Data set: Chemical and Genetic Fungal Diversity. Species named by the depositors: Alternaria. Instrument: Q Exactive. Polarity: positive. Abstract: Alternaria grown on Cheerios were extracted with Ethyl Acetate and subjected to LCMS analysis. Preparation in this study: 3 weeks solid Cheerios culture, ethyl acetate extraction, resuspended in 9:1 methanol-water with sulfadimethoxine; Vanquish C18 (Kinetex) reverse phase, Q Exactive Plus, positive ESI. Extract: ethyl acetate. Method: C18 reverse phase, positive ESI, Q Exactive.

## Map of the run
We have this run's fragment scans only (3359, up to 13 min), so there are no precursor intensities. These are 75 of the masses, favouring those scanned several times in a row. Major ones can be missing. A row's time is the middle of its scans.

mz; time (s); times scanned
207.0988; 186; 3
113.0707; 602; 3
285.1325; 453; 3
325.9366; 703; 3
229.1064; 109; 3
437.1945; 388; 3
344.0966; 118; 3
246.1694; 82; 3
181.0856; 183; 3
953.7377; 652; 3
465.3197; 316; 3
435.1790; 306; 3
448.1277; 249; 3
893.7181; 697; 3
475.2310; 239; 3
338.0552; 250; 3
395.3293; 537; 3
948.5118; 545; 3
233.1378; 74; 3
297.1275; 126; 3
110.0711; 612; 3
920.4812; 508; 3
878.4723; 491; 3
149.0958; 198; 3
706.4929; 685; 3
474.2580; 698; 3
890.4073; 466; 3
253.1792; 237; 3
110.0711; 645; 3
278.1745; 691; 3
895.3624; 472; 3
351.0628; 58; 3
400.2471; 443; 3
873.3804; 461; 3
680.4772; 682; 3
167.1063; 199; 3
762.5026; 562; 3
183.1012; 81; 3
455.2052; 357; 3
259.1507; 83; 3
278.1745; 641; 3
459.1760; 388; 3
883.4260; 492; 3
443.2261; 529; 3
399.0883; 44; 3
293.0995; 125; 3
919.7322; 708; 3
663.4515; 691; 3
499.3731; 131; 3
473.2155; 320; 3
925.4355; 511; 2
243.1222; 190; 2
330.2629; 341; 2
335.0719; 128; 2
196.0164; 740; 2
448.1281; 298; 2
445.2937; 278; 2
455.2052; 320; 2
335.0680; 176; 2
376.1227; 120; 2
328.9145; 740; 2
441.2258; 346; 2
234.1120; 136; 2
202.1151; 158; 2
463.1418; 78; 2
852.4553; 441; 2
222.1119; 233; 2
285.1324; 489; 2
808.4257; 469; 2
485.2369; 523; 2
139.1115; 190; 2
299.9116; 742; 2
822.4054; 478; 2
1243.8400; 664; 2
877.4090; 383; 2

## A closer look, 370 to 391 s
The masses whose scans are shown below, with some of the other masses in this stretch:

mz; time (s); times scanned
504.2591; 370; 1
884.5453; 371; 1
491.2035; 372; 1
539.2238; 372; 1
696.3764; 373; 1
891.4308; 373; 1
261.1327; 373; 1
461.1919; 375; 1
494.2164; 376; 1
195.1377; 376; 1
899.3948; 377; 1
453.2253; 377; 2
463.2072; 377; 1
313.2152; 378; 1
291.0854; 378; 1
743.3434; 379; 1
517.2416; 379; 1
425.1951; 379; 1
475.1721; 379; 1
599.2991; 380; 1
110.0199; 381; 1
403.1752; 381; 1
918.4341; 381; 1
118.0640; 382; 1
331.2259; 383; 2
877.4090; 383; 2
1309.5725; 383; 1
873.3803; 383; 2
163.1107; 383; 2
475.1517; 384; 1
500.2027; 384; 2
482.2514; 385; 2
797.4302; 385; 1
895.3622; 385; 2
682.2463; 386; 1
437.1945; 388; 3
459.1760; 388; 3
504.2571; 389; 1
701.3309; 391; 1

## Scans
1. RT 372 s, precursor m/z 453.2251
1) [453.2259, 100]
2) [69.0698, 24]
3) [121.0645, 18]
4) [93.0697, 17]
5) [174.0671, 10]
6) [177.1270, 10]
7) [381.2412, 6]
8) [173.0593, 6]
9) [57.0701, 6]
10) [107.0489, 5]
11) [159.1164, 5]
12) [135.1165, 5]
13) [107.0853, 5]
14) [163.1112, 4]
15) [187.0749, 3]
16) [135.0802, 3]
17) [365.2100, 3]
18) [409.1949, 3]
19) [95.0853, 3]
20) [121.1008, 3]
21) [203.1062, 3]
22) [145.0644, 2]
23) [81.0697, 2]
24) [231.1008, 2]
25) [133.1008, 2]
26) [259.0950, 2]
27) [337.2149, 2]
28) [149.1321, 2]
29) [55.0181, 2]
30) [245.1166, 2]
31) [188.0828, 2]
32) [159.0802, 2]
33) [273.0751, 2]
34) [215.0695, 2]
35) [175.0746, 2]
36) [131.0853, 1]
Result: Likely formula C27H32O6 ([M+H]+, ion C27H33O6+).
Structure candidates for C27H32O6 [M+H]+, most likely first:
  CCCCCC=CC=CC=CC(=O)C1C(=O)OC2(C)C(=O)C=C3C=C(CC(C)O)OC=C3C12 17%
  CCC(C)C=C(C)C=CC=CC(=O)C1C(=O)OC2(C)C(=O)C=C3C=C(CC(C)O)OC=C3C12 (in silico) 5%
  something else 78%
Peak assignments:
  55.0181: C3H3O+
  57.0701: C4H9+
  69.0698: C5H9+
  81.0697: C6H9+
  93.0697: C7H9+
  95.0853: C7H11+
  107.0489: C7H7O+
  107.0853: C8H11+
  121.0645: C8H9O+
  121.1008: C9H13+
  131.0853: C10H11+
  133.1008: C10H13+
  135.0802: C9H11O+
  135.1165: C10H15+
  145.0644: C10H9O+
  149.1321: C11H17+
  159.0802: C11H11O+
  159.1164: C12H15+
  163.1112: C11H15O+
  173.0593: C11H9O2+
  174.0671: C11H10O2+•
  175.0746: C11H11O2+
  177.1270: C12H17O+
  187.0749: C12H11O2+
  203.1062: C13H15O2+
  215.0695: C13H11O3+
  231.1008: C14H15O3+
  245.1166: C15H17O3+
  259.0950: C15H15O4+
  273.0751: C15H13O5+
  337.2149: C23H29O2+
  365.2100: C24H29O3+ (loss of C3H4O3)
  381.2412: C25H33O3+ (loss of C2O3)
  453.2259: C27H33O6+ (precursor)

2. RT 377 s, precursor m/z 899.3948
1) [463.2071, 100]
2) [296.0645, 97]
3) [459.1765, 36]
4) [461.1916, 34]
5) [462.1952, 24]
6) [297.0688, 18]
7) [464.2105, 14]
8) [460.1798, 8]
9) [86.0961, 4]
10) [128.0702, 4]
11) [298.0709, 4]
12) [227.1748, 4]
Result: Likely formula C26H30O6 ([2M+Na]+, ion C52H60NaO12+). This ion alone may not settle the call.
Peak assignments:
  296.0645: C15H13NaO5+•
  459.1765: C26H28NaO6+
  461.1916: C26H30NaO6+
  463.2071: C26H32NaO6+

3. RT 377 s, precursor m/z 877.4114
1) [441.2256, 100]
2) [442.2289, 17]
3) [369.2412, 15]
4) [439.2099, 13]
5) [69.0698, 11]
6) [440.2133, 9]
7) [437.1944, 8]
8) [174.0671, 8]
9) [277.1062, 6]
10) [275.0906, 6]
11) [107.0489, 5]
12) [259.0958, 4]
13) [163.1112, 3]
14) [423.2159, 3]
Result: Tentative composition C52H61O12+. This ion alone may not settle the call.
Peak assignments:
  69.0698: C5H9+
  107.0489: C7H7O+
  275.0906: C15H15O5+
  277.1062: C15H17O5+
  369.2412: C24H33O3+
  437.1944: C26H29O6+
  439.2099: C26H31O6+
  441.2256: C26H33O6+

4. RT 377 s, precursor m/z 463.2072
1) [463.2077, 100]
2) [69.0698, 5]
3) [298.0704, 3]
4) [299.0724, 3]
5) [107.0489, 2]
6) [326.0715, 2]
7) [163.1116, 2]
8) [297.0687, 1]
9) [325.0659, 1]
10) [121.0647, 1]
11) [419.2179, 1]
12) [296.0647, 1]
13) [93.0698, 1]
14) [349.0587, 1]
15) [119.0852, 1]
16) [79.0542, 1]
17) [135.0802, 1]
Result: Tentative composition C26H32NaO6+. This ion alone may not settle the call.
Peak assignments:
  69.0698: C5H9+
  79.0542: C6H7+
  93.0698: C7H9+
  107.0489: C7H7O+
  119.0852: C9H11+
  121.0647: C8H9O+
  135.0802: C9H11O+
  163.1116: C11H15O+
  296.0647: C15H13NaO5+•
  419.2179: C25H32NaO4+ (loss of CO2)
  463.2077: C26H32NaO6+ (precursor)

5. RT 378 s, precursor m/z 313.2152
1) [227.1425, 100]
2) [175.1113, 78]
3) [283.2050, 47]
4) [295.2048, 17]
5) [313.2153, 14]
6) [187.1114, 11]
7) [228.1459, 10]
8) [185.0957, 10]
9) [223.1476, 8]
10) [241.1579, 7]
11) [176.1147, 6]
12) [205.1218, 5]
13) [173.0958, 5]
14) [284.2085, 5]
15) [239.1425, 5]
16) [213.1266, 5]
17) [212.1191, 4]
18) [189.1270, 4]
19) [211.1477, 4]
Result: Composition C21H29O2+; not identified further.
Peak assignments:
  173.0958: C12H13O+
  175.1113: C12H15O+
  185.0957: C13H13O+
  187.1114: C13H15O+
  189.1270: C13H17O+
  205.1218: C13H17O2+
  213.1266: C15H17O+
  223.1476: C17H19+ (loss of C4H10O2)
  227.1425: C16H19O+ (loss of C5H10O)
  239.1425: C17H19O+ (loss of C4H10O)
  241.1579: C17H21O+ (loss of C4H8O)
  283.2050: C20H27O+ (loss of CH2O)
  295.2048: C21H27O+ (loss of H2O)
  313.2153: C21H29O2+ (precursor)

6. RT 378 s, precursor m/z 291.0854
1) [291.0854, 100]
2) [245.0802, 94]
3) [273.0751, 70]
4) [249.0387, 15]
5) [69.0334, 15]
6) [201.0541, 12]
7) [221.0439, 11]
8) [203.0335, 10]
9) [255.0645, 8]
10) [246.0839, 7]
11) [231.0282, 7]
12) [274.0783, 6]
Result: Likely formula C15H14O6 ([M+H]+, ion C15H15O6+).
Structure candidates for C15H14O6 [M+H]+, most likely first:
  COc1cc2c(c(C(=O)O)c1)C1=C(CO2)C(=O)CC(C)O1 42%
  something else 58%
Peak assignments:
  69.0334: C4H5O+
  201.0541: C12H9O3+ (loss of C3H6O3)
  203.0335: C11H7O4+ (loss of C4H8O2)
  221.0439: C11H9O5+ (loss of C4H6O)
  231.0282: C12H7O5+ (loss of C3H8O)
  245.0802: C14H13O4+ (loss of CH2O2)
  249.0387: C12H9O6+ (loss of C3H6)
  255.0645: C15H11O4+ (loss of 2 H2O)
  273.0751: C15H13O5+ (loss of H2O)
  291.0854: C15H15O6+ (precursor)

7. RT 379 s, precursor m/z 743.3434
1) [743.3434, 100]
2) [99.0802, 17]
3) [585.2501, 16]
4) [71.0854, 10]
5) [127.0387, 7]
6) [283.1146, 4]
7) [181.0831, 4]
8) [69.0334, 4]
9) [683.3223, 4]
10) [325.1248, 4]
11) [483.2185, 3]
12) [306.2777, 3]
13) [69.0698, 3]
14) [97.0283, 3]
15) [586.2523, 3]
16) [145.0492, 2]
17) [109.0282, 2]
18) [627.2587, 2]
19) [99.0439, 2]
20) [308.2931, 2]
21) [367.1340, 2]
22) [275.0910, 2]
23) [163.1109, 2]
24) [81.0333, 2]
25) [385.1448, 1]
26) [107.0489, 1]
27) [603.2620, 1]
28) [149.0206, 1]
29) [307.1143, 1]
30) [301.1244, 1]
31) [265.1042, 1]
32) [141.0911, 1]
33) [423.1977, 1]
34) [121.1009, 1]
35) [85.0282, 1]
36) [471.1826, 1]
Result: Likely formula C34H56O16 ([M+Na]+, ion C34H56NaO16+). Likely class: Saccharolipids.
Peak assignments:
  69.0334: C4H5O+
  69.0698: C5H9+
  71.0854: C5H11+
  81.0333: C5H5O+
  85.0282: C4H5O2+
  97.0283: C5H5O2+
  99.0439: C5H7O2+
  99.0802: C6H11O+
  107.0489: C7H7O+
  109.0282: C6H5O2+
  121.1009: C9H13+
  127.0387: C6H7O3+
  141.0911: C8H13O2+
  145.0492: C6H9O4+
  149.0206: C6H6NaO3+
  163.1109: C11H15O+
  181.0831: C8H14NaO3+
  265.1042: C12H18NaO5+
  275.0910: C15H15O5+
  283.1146: C12H20NaO6+
  301.1244: C12H22NaO7+
  307.1143: C14H20NaO6+
  325.1248: C14H22NaO7+
  385.1448: C16H26NaO9+
  423.1977: C20H32NaO8+
  471.1826: C20H32NaO11+
  483.2185: C22H36NaO10+
  585.2501: C26H42NaO13+
  627.2587: C28H44NaO14+
  683.3223: C32H52NaO14+ (loss of C2H4O2)
  743.3434: C34H56NaO16+ (precursor)

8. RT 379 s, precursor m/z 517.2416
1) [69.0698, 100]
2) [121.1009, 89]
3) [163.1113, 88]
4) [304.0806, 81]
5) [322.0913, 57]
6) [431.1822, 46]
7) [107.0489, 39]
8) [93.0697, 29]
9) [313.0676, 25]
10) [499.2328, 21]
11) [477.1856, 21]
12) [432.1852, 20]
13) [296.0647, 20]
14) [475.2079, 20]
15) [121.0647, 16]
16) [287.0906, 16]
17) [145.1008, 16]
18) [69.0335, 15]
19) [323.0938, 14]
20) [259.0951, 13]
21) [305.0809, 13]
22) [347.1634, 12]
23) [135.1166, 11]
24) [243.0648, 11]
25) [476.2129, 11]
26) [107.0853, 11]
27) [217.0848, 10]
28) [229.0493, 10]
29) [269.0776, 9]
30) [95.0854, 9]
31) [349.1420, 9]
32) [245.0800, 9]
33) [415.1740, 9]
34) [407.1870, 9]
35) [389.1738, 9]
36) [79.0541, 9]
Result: Likely formula C28H36O9 ([M+H]+, ion C28H37O9+).
Peak assignments:
  69.0335: C4H5O+
  69.0698: C5H9+
  79.0541: C6H7+
  93.0697: C7H9+
  95.0854: C7H11+
  107.0489: C7H7O+
  107.0853: C8H11+
  121.0647: C8H9O+
  121.1009: C9H13+
  135.1166: C10H15+
  145.1008: C11H13+
  163.1113: C11H15O+
  217.0848: C13H13O3+
  229.0493: C13H9O4+
  243.0648: C14H11O4+
  245.0800: C14H13O4+
  259.0951: C15H15O4+
  287.0906: C16H15O5+
  389.1738: C25H25O4+
  415.1740: C23H27O7+
  499.2328: C28H35O8+ (loss of H2O)

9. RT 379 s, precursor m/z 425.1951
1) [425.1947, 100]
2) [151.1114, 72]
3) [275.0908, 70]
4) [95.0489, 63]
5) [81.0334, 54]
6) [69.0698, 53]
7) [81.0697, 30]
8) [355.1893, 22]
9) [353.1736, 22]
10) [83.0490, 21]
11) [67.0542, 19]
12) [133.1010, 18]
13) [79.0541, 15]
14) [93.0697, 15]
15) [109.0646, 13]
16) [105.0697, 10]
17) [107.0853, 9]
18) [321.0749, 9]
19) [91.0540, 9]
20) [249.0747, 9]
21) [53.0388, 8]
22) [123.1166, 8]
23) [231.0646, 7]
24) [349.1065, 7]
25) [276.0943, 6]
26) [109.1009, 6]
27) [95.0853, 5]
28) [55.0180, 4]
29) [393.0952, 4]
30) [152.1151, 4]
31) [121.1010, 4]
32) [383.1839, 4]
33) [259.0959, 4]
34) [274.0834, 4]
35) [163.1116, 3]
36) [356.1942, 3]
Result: Composition C25H29O6+; not identified further.
Peak assignments:
  53.0388: C4H5+
  55.0180: C3H3O+
  67.0542: C5H7+
  69.0698: C5H9+
  79.0541: C6H7+
  81.0334: C5H5O+
  81.0697: C6H9+
  83.0490: C5H7O+
  91.0540: C7H7+
  93.0697: C7H9+
  95.0489: C6H7O+
  95.0853: C7H11+
  105.0697: C8H9+
  107.0853: C8H11+
  109.0646: C7H9O+
  109.1009: C8H13+
  121.1010: C9H13+
  123.1166: C9H15+
  133.1010: C10H13+
  151.1114: C10H15O+
  163.1116: C11H15O+
  231.0646: C13H11O4+
  249.0747: C13H13O5+
  259.0959: C15H15O4+
  275.0908: C15H15O5+
  353.1736: C22H25O4+ (loss of C3H4O2)
  355.1893: C22H27O4+ (loss of C3H2O2)
  383.1839: C23H27O5+ (loss of C2H2O)
  425.1947: C25H29O6+ (precursor)

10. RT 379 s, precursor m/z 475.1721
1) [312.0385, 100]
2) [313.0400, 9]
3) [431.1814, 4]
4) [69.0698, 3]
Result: Likely formula C26H28O7 ([M+Na]+, ion C26H28NaO7+). This ion alone may not settle the call.
Peak assignments:
  431.1814: C25H28NaO5+ (loss of CO2)

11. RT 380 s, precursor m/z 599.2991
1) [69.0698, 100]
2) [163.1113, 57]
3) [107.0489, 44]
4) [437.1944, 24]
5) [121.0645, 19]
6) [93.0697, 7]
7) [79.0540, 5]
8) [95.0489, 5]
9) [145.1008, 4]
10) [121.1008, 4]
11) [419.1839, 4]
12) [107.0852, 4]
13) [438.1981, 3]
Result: Ranked ion formulas (unconfirmed): C37H43O7+, score 0.72. Top candidate: [M+H]+ of C37H42O7. Under C37H43O7+: peaks explained: 437.1944 C26H29O6+, 163.1113 C11H15O+, 121.0645 C8H9O+, 107.0489 C7H7O+, 95.0489 C6H7O+, 93.0697 C7H9+, 79.0540 C6H7+, 69.0698 C5H9+. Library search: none.

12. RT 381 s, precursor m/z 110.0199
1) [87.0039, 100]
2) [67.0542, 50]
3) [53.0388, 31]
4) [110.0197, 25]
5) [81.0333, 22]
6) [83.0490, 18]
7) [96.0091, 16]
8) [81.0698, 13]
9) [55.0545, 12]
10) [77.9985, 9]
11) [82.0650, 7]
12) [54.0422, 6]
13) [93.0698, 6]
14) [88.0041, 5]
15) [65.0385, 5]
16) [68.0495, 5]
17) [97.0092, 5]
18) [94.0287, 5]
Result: Likely inorganic or metal-containing ion. A better scan would help confirm this.

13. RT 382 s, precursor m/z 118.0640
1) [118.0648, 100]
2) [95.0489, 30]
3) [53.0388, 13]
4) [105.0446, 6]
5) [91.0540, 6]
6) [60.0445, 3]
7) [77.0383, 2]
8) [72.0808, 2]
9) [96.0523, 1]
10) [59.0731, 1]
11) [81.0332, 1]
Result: Neutral losses: HCN to 91.0540. Low-mass fragments fit 91.0540 C7H7+, 77.0383 C6H5+, 53.0388 C4H5+. No formula scored well. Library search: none.

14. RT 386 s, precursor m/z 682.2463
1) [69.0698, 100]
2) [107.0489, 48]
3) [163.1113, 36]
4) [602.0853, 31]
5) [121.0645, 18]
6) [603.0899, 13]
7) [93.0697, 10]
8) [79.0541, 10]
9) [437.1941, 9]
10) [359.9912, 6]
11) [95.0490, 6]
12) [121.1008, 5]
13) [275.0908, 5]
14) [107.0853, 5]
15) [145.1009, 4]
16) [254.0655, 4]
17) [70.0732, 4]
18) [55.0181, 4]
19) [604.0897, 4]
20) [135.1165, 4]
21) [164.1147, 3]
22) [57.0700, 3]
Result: Low-mass fragments fit 163.1113 C11H15O+, 121.1008 C9H13+, 121.0645 C8H9O+, 107.0853 C8H11+, 107.0489 C7H7O+, 95.0490 C6H7O+, 93.0697 C7H9+, 79.0541 C6H7+, 69.0698 C5H9+. No formula scored well. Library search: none.

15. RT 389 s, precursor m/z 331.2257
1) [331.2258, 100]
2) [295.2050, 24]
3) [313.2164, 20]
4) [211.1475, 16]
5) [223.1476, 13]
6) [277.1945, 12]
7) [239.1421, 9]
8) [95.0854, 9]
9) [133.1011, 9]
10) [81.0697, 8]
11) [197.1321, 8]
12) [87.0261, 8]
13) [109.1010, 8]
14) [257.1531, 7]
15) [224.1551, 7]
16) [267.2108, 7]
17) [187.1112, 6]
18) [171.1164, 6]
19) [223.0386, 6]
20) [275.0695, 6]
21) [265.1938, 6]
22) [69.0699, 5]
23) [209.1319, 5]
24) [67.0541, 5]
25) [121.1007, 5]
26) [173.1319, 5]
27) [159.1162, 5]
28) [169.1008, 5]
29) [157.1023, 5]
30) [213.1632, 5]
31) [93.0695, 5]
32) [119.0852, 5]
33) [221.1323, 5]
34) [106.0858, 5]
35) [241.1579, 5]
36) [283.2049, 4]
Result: Composition C21H31O3+; not identified further.
Peak assignments:
  67.0541: C5H7+
  69.0699: C5H9+
  81.0697: C6H9+
  93.0695: C7H9+
  95.0854: C7H11+
  109.1010: C8H13+
  119.0852: C9H11+
  121.1007: C9H13+
  133.1011: C10H13+
  159.1162: C12H15+
  169.1008: C13H13+
  171.1164: C13H15+
  173.1319: C13H17+
  187.1112: C13H15O+
  197.1321: C15H17+
  211.1475: C16H19+
  213.1632: C16H21+
  224.1551: C17H20+•
  241.1579: C17H21O+ (loss of C4H10O2)
  257.1531: C17H21O2+ (loss of C4H10O)
  265.1938: C20H25+
  267.2108: C20H27+ (loss of CH2O2 + H2O)
  277.1945: C21H25+ (loss of 3 H2O)
  283.2049: C20H27O+ (loss of CH4O2)
  295.2050: C21H27O+ (loss of 2 H2O)
  313.2164: C21H29O2+ (loss of H2O)
  331.2258: C21H31O3+ (precursor)

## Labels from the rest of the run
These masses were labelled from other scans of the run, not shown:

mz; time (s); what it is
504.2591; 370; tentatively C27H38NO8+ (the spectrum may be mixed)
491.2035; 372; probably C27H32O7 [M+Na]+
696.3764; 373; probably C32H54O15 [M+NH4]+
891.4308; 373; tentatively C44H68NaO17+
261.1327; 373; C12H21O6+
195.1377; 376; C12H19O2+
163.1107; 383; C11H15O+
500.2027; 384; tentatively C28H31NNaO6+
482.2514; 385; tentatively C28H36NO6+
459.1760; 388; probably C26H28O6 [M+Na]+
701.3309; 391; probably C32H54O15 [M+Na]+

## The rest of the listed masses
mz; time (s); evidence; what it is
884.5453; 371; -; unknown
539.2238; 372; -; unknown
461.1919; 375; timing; probably [M+Na]+ of the molecule that gives 899.3948 (C26H30O6)
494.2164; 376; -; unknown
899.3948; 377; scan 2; probably C26H30O6 [2M+Na]+
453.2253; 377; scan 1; probably C27H32O6 [M+H]+
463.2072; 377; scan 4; tentatively C26H32NaO6+
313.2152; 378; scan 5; C21H29O2+
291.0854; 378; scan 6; probably C15H14O6 [M+H]+
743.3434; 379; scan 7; probably C34H56O16 [M+Na]+
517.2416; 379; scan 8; probably C28H36O9 [M+H]+
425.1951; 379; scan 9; C25H29O6+
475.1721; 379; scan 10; probably C26H28O7 [M+Na]+
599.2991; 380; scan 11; unknown
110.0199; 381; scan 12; probably an inorganic or metal-containing ion
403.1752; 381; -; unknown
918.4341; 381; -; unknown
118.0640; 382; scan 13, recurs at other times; unknown (perhaps background, or a peak's tail)
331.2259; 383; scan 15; C21H31O3+
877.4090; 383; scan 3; tentatively C52H61O12+
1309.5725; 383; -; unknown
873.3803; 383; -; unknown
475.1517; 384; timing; probably [M+K]+ of the molecule that gives 459.1760 (C26H28O6)
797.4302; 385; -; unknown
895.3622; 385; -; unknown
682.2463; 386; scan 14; unknown
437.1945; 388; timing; probably [M+H]+ of the molecule that gives 459.1760 (C26H28O6)
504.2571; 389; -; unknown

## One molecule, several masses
- At 377 s, 2 masses probably come from one molecule, C26H30O6: 899.3948 [2M+Na]+ and 461.1919 [M+Na]+.
- At 388 s, 3 masses probably come from one molecule, C26H28O6: 459.1760 [M+Na]+, 437.1945 [M+H]+ and 475.1517 [M+K]+.